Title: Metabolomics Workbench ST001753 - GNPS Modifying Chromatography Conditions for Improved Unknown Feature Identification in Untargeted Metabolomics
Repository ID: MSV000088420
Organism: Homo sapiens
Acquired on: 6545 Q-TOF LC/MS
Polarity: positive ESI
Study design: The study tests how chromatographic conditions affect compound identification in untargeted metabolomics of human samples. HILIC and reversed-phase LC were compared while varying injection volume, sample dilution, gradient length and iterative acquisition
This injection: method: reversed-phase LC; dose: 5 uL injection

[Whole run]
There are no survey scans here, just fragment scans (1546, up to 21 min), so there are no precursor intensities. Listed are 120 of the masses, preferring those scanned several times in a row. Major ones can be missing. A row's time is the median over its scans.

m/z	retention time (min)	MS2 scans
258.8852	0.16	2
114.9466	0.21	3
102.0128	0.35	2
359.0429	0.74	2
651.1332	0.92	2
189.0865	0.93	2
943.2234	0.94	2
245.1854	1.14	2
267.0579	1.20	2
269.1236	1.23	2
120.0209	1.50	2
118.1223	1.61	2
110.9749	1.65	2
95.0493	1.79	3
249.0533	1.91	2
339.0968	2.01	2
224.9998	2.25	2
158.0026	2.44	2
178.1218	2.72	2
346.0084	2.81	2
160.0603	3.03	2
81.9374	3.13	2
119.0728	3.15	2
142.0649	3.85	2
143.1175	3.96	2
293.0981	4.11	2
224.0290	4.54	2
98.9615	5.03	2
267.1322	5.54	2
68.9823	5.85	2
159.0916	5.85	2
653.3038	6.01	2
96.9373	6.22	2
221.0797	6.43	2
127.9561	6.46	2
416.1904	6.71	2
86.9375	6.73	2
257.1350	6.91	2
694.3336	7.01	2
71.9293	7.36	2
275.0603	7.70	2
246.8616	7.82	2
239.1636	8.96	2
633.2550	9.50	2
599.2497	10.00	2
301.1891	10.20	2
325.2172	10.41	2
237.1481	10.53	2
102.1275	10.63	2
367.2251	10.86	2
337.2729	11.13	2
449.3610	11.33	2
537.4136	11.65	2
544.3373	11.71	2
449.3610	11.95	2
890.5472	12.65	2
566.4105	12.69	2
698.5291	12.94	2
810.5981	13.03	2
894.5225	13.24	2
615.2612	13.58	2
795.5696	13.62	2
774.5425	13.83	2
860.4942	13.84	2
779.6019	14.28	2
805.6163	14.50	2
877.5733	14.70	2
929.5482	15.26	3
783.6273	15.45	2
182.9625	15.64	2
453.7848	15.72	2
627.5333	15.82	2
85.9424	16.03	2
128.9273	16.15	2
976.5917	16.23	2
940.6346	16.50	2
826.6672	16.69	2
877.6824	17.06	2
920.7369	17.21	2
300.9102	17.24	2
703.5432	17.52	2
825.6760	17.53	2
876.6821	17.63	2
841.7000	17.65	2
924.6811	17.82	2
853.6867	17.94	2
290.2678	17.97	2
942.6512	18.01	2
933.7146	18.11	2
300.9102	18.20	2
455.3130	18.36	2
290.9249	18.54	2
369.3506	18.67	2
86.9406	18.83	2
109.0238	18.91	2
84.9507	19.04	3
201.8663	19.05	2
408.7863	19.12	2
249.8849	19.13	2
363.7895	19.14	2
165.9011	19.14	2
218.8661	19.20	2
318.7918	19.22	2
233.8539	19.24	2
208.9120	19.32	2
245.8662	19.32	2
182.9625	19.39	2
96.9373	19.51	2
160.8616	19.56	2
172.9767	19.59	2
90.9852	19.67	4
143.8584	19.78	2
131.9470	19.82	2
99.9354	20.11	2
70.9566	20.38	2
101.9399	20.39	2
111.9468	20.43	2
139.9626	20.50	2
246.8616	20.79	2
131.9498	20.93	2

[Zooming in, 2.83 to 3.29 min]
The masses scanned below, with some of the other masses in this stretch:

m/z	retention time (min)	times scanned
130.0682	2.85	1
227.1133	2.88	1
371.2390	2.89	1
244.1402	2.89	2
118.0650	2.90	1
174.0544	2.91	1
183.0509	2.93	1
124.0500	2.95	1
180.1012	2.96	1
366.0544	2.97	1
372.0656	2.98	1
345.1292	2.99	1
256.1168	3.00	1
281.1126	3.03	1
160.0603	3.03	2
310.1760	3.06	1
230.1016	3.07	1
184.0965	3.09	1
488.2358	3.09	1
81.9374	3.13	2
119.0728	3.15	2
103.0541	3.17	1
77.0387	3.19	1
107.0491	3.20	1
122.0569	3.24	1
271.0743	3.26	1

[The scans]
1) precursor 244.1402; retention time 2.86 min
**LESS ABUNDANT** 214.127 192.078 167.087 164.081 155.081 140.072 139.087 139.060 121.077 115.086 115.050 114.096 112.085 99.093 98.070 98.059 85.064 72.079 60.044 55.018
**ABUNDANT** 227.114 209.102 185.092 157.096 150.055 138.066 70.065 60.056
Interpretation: The ion is C9H18N5O3+.
Fragment ions: 227.114 C9H15N4O3+ (NH3 lost) | 209.102 C9H13N4O2+ (H2O + NH3 lost) | 185.092 C8H13N2O3+ (CH5N3 lost) | 164.081 C8H10N3O+ | 157.096 C7H13N2O2+ (C2H5N3O lost) | 155.081 C7H11N2O2+ (C2H7N3O lost) | 139.087 C7H11N2O+ (C2H7N3O2 lost) | 139.060 C5H7N4O+ (C4H11NO2 lost) | 138.066 C6H8N3O+ (C3H10N2O2 lost) | 115.086 C5H11N2O+ (C4H7N3O2 lost) | 115.050 C4H7N2O2+ (C5H11N3O lost) | 112.085 C5H10N3+ (C4H8N2O3 lost) | 98.070 C4H8N3+ (C5H10N2O3 lost) | 98.059 C5H8NO+ (C4H10N4O2 lost) | 85.064 C5H9O+ (C4H9N5O2 lost) | 70.065 C4H8N+ (C5H10N4O3 lost) | 60.044 C2H6NO+ (C7H12N4O2 lost) | 55.018 C3H3O+ (C6H15N5O2 lost)

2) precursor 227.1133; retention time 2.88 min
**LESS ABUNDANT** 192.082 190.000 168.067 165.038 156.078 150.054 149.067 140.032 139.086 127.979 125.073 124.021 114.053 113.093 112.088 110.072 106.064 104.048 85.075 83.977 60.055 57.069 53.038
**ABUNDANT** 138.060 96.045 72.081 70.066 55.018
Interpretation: C9H15N4O3+; most likely C9H14N4O3 as [M+H]+. No structure assigned.
Fragment ions: 150.054 C8H8NO2+ (CH7N3O lost) | 140.032 C4H4N4O2+• | 139.086 C7H11N2O+ (C2H4N2O2 lost) | 110.072 C5H8N3+ (C4H7NO3 lost) | 106.064 C7H8N+ (C2H7N3O3 lost) | 104.048 C7H6N+ (C2H9N3O3 lost) | 85.075 C4H9N2+ (C5H6N2O3 lost) | 72.081 C4H10N+ (C5H5N3O3 lost) | 70.066 C4H8N+ (C5H7N3O3 lost) | 57.069 C4H9+ (C5H6N4O3 lost) | 55.018 C3H3O+ (C6H12N4O2 lost) | 53.038 C4H5+ (C5H10N4O3 lost)

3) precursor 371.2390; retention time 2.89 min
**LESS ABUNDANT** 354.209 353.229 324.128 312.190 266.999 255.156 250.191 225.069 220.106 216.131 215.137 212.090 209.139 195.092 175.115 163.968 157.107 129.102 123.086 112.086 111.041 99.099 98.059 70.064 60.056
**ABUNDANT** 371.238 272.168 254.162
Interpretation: Precursor loses NH3 to 354.209. Low-mass fragments fit 129.102 C6H13N2O+, 70.064 C4H8N+. Commonly read as 70.064 (proline immonium), though other structures fit. No confident formula. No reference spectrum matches.

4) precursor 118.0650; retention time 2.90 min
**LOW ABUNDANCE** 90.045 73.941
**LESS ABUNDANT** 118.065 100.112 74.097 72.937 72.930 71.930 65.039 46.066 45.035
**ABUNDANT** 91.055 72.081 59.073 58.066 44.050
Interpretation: The ion is C8H8N+. Another ion of the same compound would help confirm this.

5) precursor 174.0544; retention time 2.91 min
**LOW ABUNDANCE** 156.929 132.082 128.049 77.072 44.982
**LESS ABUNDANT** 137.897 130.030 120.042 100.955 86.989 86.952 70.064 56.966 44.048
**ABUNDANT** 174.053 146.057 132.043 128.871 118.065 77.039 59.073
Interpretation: C10H8NO2+; most likely C10H7NO2 as [M+H]+. No structure assigned.
Fragment ions: 174.053 precursor | 132.043 C8H6NO+ (C2H2O lost) | 118.065 C8H8N+ (C2O2 lost) | 77.039 C6H5+ (C4H3NO2 lost)

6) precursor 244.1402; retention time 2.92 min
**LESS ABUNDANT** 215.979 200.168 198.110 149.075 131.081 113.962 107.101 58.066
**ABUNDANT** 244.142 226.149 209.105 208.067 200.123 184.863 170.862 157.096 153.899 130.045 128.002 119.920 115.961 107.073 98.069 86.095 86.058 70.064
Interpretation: Comes out with scan 2, and together they fit one molecule, C9H14N4O3, as [M+H]+ there and [M+NH4]+ here. Without that clue: Low-mass fragments fit 86.095 C5H12N+, 86.058 C4H8NO+, 70.064 C4H8N+. Commonly read as 86.095 (leucine or isoleucine immonium), 70.064 (proline immonium), though other structures fit. No confident formula. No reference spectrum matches.

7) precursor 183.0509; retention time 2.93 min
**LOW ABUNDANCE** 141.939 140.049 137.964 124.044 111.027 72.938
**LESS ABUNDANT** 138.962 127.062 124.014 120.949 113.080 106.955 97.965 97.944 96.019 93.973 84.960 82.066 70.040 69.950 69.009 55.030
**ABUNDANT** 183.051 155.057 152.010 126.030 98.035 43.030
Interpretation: Tentatively 1-methyluric acid, Cn1c(=O)[nH]c2[nH]c(=O)[nH]c2c1=O (C6H6N4O3, [M+H]+). Class: Imidazopyrimidines.
Fragment ions: 183.051 precursor | 155.057 C5H7N4O2+ (CO lost) | 126.030 C4H4N3O2+ (C2H3NO lost) | 124.014 C4H2N3O2+ (C2H5NO lost) | 96.019 C3H2N3O+ (C3H5NO2 lost) | 69.009 C2HN2O+ (C4H6N2O2 lost) | 55.030 C2H3N2+ (C4H4N2O3 lost)
Structure candidates for C6H6N4O3 [M+H]+, most likely first: 1-methyluric acid, Cn1c(=O)[nH]c2[nH]c(=O)[nH]c2c1=O 0.60 | CN1C(=O)NC(=N)C(=NC=O)C1=O 0.17 | none of these 0.23

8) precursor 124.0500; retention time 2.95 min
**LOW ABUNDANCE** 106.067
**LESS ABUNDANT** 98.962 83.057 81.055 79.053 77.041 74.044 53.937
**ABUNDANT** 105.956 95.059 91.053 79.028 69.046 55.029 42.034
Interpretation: C5H6N3O+; most likely C5H5N3O as [M+H]+. No structure assigned.

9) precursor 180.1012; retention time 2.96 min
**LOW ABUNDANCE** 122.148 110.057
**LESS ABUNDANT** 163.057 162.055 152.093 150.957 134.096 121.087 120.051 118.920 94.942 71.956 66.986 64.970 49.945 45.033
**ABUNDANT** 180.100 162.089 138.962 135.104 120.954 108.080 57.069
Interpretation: C10H14NO2+; most likely C10H13NO2 as [M+H]+. No structure assigned.

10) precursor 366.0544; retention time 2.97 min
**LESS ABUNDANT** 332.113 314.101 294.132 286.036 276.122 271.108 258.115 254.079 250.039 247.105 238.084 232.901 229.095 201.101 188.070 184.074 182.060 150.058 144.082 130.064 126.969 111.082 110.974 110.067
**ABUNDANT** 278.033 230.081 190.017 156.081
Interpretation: Low-mass fragments fit 156.081 C11H10N+, 130.064 C9H8N+. No confident formula. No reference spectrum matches.

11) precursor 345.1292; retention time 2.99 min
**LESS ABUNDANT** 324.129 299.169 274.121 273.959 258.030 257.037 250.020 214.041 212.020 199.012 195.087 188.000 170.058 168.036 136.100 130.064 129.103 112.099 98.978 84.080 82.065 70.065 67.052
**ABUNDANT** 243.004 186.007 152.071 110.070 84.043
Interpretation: Low-mass fragments fit 84.080 C5H10N+, 82.065 C5H8N+, 70.065 C4H8N+. Commonly read as 84.080 (lysine or pipecolate immonium), 70.065 (proline immonium), though other structures fit. No confident formula. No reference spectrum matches.

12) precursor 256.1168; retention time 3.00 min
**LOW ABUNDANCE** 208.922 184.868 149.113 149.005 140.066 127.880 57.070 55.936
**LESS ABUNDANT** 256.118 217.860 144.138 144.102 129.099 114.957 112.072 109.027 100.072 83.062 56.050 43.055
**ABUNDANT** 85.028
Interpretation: Low-mass fragments fit 144.102 C7H14NO2+, 85.028 C4H5O2+, 56.050 C3H6N+, 43.055 C3H7+. Ranked ion formulas (unconfirmed): C12H18NO5+, score 0.20. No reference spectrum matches.

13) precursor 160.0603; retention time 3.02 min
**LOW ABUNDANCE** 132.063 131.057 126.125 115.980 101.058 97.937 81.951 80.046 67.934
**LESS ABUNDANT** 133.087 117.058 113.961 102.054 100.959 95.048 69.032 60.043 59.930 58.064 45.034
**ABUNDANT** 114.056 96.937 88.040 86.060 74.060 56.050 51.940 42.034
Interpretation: C6H10NO4+; most likely C6H9NO4 as [M+H]+. No structure assigned. Class: Carboxylic acids and derivatives.
Fragment ions: 102.054 C4H8NO2+ (C2H2O2 lost) | 88.040 C3H6NO2+ (C3H4O2 lost) | 86.060 C4H8NO+ (C2H2O3 lost) | 74.060 C3H8NO+ (C3H2O3 lost) | 69.032 C4H5O+ (C2H5NO3 lost) | 60.043 C2H6NO+ (C4H4O3 lost) | 58.064 C3H8N+ (C3H2O4 lost) | 56.050 C3H6N+ (C3H4O4 lost) | 45.034 C2H5O+ (C4H5NO3 lost) | 42.034 C2H4N+ (C4H6O4 lost)
Structure candidates, most likely first: 2-(2-oxomorpholin-4-yl)acetic acid, O=C(O)CN1CCOC(=O)C1 as [M+H]+ 0.31 | N-(2-hydroxyethyl)iminodiacetic acid, O=C(O)CN(CCO)CC(=O)O as [M+H-H2O]+ 0.23 | 4-(2-hydroxyethyl)morpholine-2,5-dione, O=C1CN(CCO)C(=O)CO1 as [M+H]+ 0.07 | none of these 0.39

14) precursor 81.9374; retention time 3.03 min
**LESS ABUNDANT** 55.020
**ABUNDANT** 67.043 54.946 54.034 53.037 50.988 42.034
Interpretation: No confident formula. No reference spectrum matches.

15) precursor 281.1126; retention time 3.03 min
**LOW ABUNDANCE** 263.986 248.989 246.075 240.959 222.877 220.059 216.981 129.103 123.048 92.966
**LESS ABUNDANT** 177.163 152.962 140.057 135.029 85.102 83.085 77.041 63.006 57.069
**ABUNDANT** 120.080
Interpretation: Low-mass fragments fit 120.080 C8H10N+, 85.102 C6H13+, 83.085 C6H11+, 57.069 C4H9+. Commonly read as 120.080 (phenylalanine immonium), though other structures fit. Ranked ion formulas (unconfirmed): C13H17N2O5+, score 0.48. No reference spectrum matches.

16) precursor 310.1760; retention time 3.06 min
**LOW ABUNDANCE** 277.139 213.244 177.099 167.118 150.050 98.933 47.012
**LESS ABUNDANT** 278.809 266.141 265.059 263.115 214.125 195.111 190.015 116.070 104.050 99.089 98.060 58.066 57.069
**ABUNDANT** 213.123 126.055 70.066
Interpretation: The ion is C15H24N3O4+. Class: Polypeptides.
Fragment ions: 213.123 C10H17N2O3+ (C5H7NO lost) | 195.111 C10H15N2O2+ (C5H9NO2 lost) | 126.055 C6H8NO2+ (C9H16N2O2 lost) | 116.070 C5H10NO2+ (C10H14N2O2 lost) | 104.050 C7H6N+ | 98.060 C5H8NO+ | 57.069 C4H9+

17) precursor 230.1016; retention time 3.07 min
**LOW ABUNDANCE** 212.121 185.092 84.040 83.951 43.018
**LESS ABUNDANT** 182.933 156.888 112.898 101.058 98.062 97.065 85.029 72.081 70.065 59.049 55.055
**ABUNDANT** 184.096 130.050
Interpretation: C10H16NO5+; most likely C10H15NO5 as [M+H]+. No structure assigned. Class: Carboxylic acids and derivatives.
Fragment ions: 184.096 C9H14NO3+ (CH2O2 lost) | 130.050 C5H8NO3+ (C5H8O2 lost) | 101.058 C5H9O2+ (C5H7NO3 lost) | 97.065 C6H9O+ (C4H7NO4 lost) | 85.029 C4H5O2+ (C6H11NO3 lost) | 72.081 C4H10N+ (C6H6O5 lost) | 70.065 C4H8N+ (C6H8O5 lost) | 59.049 C3H7O+ (C7H9NO4 lost)
Structure candidates for C10H15NO5 [M+H]+, most likely first: CC(C)C(C(=O)O)N1C(=O)CCC1C(=O)O (in silico) 0.16 | CC(C)C(C(=O)O)N1CC(C(=O)O)CC1=O 0.05 | none of these 0.79

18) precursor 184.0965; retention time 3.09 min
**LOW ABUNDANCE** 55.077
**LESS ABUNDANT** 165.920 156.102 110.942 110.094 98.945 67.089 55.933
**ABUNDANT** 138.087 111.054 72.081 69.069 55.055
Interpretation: The ion is C9H14NO3+. May be an in-source fragment.
Fragment ions: 156.102 C8H14NO2+ (CO lost) | 72.081 C4H10N+ (C5H4O3 lost) | 69.069 C5H9+ (C4H5NO3 lost) | 55.055 C4H7+ (C5H7NO3 lost)

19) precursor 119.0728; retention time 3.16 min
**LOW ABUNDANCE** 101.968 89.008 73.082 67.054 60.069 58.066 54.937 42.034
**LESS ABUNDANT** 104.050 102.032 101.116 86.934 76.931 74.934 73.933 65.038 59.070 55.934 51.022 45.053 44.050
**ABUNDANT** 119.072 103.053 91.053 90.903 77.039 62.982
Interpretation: Low-mass fragments fit 91.053 C7H7+, 77.039 C6H5+, 65.038 C5H5+, 51.022 C4H3+. Commonly read as 91.053 (benzyl or tropylium), though other structures fit. No confident formula. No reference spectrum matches.

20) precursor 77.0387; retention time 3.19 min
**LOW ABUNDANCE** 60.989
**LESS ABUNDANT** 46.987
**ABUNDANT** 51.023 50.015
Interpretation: Best ion formula, uncertain: C6H5+. May be an in-source fragment.
Fragment ions: 51.023 C4H3+ (C2H2 lost) | 50.015 C4H2+•

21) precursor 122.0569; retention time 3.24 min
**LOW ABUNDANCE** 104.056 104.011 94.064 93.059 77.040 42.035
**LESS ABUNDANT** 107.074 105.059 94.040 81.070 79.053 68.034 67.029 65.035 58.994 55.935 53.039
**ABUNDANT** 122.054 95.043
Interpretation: Low-mass fragments fit 67.029 C3H3N2+, 53.039 C4H5+. No confident formula. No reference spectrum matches.

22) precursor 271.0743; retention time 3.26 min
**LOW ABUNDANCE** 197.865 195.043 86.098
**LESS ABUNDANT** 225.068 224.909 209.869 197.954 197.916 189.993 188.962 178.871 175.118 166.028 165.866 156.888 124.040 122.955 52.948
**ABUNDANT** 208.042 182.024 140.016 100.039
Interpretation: C11H15N2O4S+; most likely C11H14N2O4S as [M+H]+. No structure assigned.
Fragment ions: 225.068 C10H13N2O2S+ (CH2O2 lost) | 208.042 C10H10NO2S+ (CH5NO2 lost) | 140.016 C6H6NOS+ (C5H9NO3 lost) | 100.039 C4H6NO2+ (C7H9NO2S lost)
Structure candidates for C11H14N2O4S [M+H]+, most likely first: 3-(Cystein-S-yl)paracetamol, CC(=O)Nc1ccc(O)c(SCC(N)C(=O)O)c1 0.29 | CC(=O)Nc1ccc(SCC(N)C(=O)O)cc1O (in silico) 0.10 | none of these 0.61

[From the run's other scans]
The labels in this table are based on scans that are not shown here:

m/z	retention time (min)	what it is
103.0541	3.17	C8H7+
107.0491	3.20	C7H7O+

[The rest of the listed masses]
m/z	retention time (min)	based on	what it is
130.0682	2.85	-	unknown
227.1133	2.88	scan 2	probably C9H14N4O3 [M+H]+
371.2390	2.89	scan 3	unknown
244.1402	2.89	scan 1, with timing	probably [M+NH4]+ of the molecule that gives 227.1133 (C9H14N4O3)
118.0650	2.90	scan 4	probably C8H8N+
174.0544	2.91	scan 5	probably C10H7NO2 [M+H]+
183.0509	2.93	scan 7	tentatively 1-methyluric acid, C6H6N4O3 [M+H]+
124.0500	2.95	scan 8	probably C5H5N3O [M+H]+
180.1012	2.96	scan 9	probably C10H13NO2 [M+H]+
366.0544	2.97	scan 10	unknown
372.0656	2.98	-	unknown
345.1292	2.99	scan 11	unknown
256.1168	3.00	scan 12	unknown
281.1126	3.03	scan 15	unknown
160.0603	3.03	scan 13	probably C6H9NO4 [M+H]+
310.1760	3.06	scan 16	C15H24N3O4+
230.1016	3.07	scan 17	probably C10H15NO5 [M+H]+
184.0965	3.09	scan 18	C9H14NO3+
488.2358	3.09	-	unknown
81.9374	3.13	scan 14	unknown
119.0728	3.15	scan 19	unknown
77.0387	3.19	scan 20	tentatively C6H5+
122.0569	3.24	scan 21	unknown
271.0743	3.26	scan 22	probably C11H14N2O4S [M+H]+

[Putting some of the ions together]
- At 2.88 min, 2 masses probably come from one molecule, C9H14N4O3: 227.1133 [M+H]+ and 244.1402 [M+NH4]+.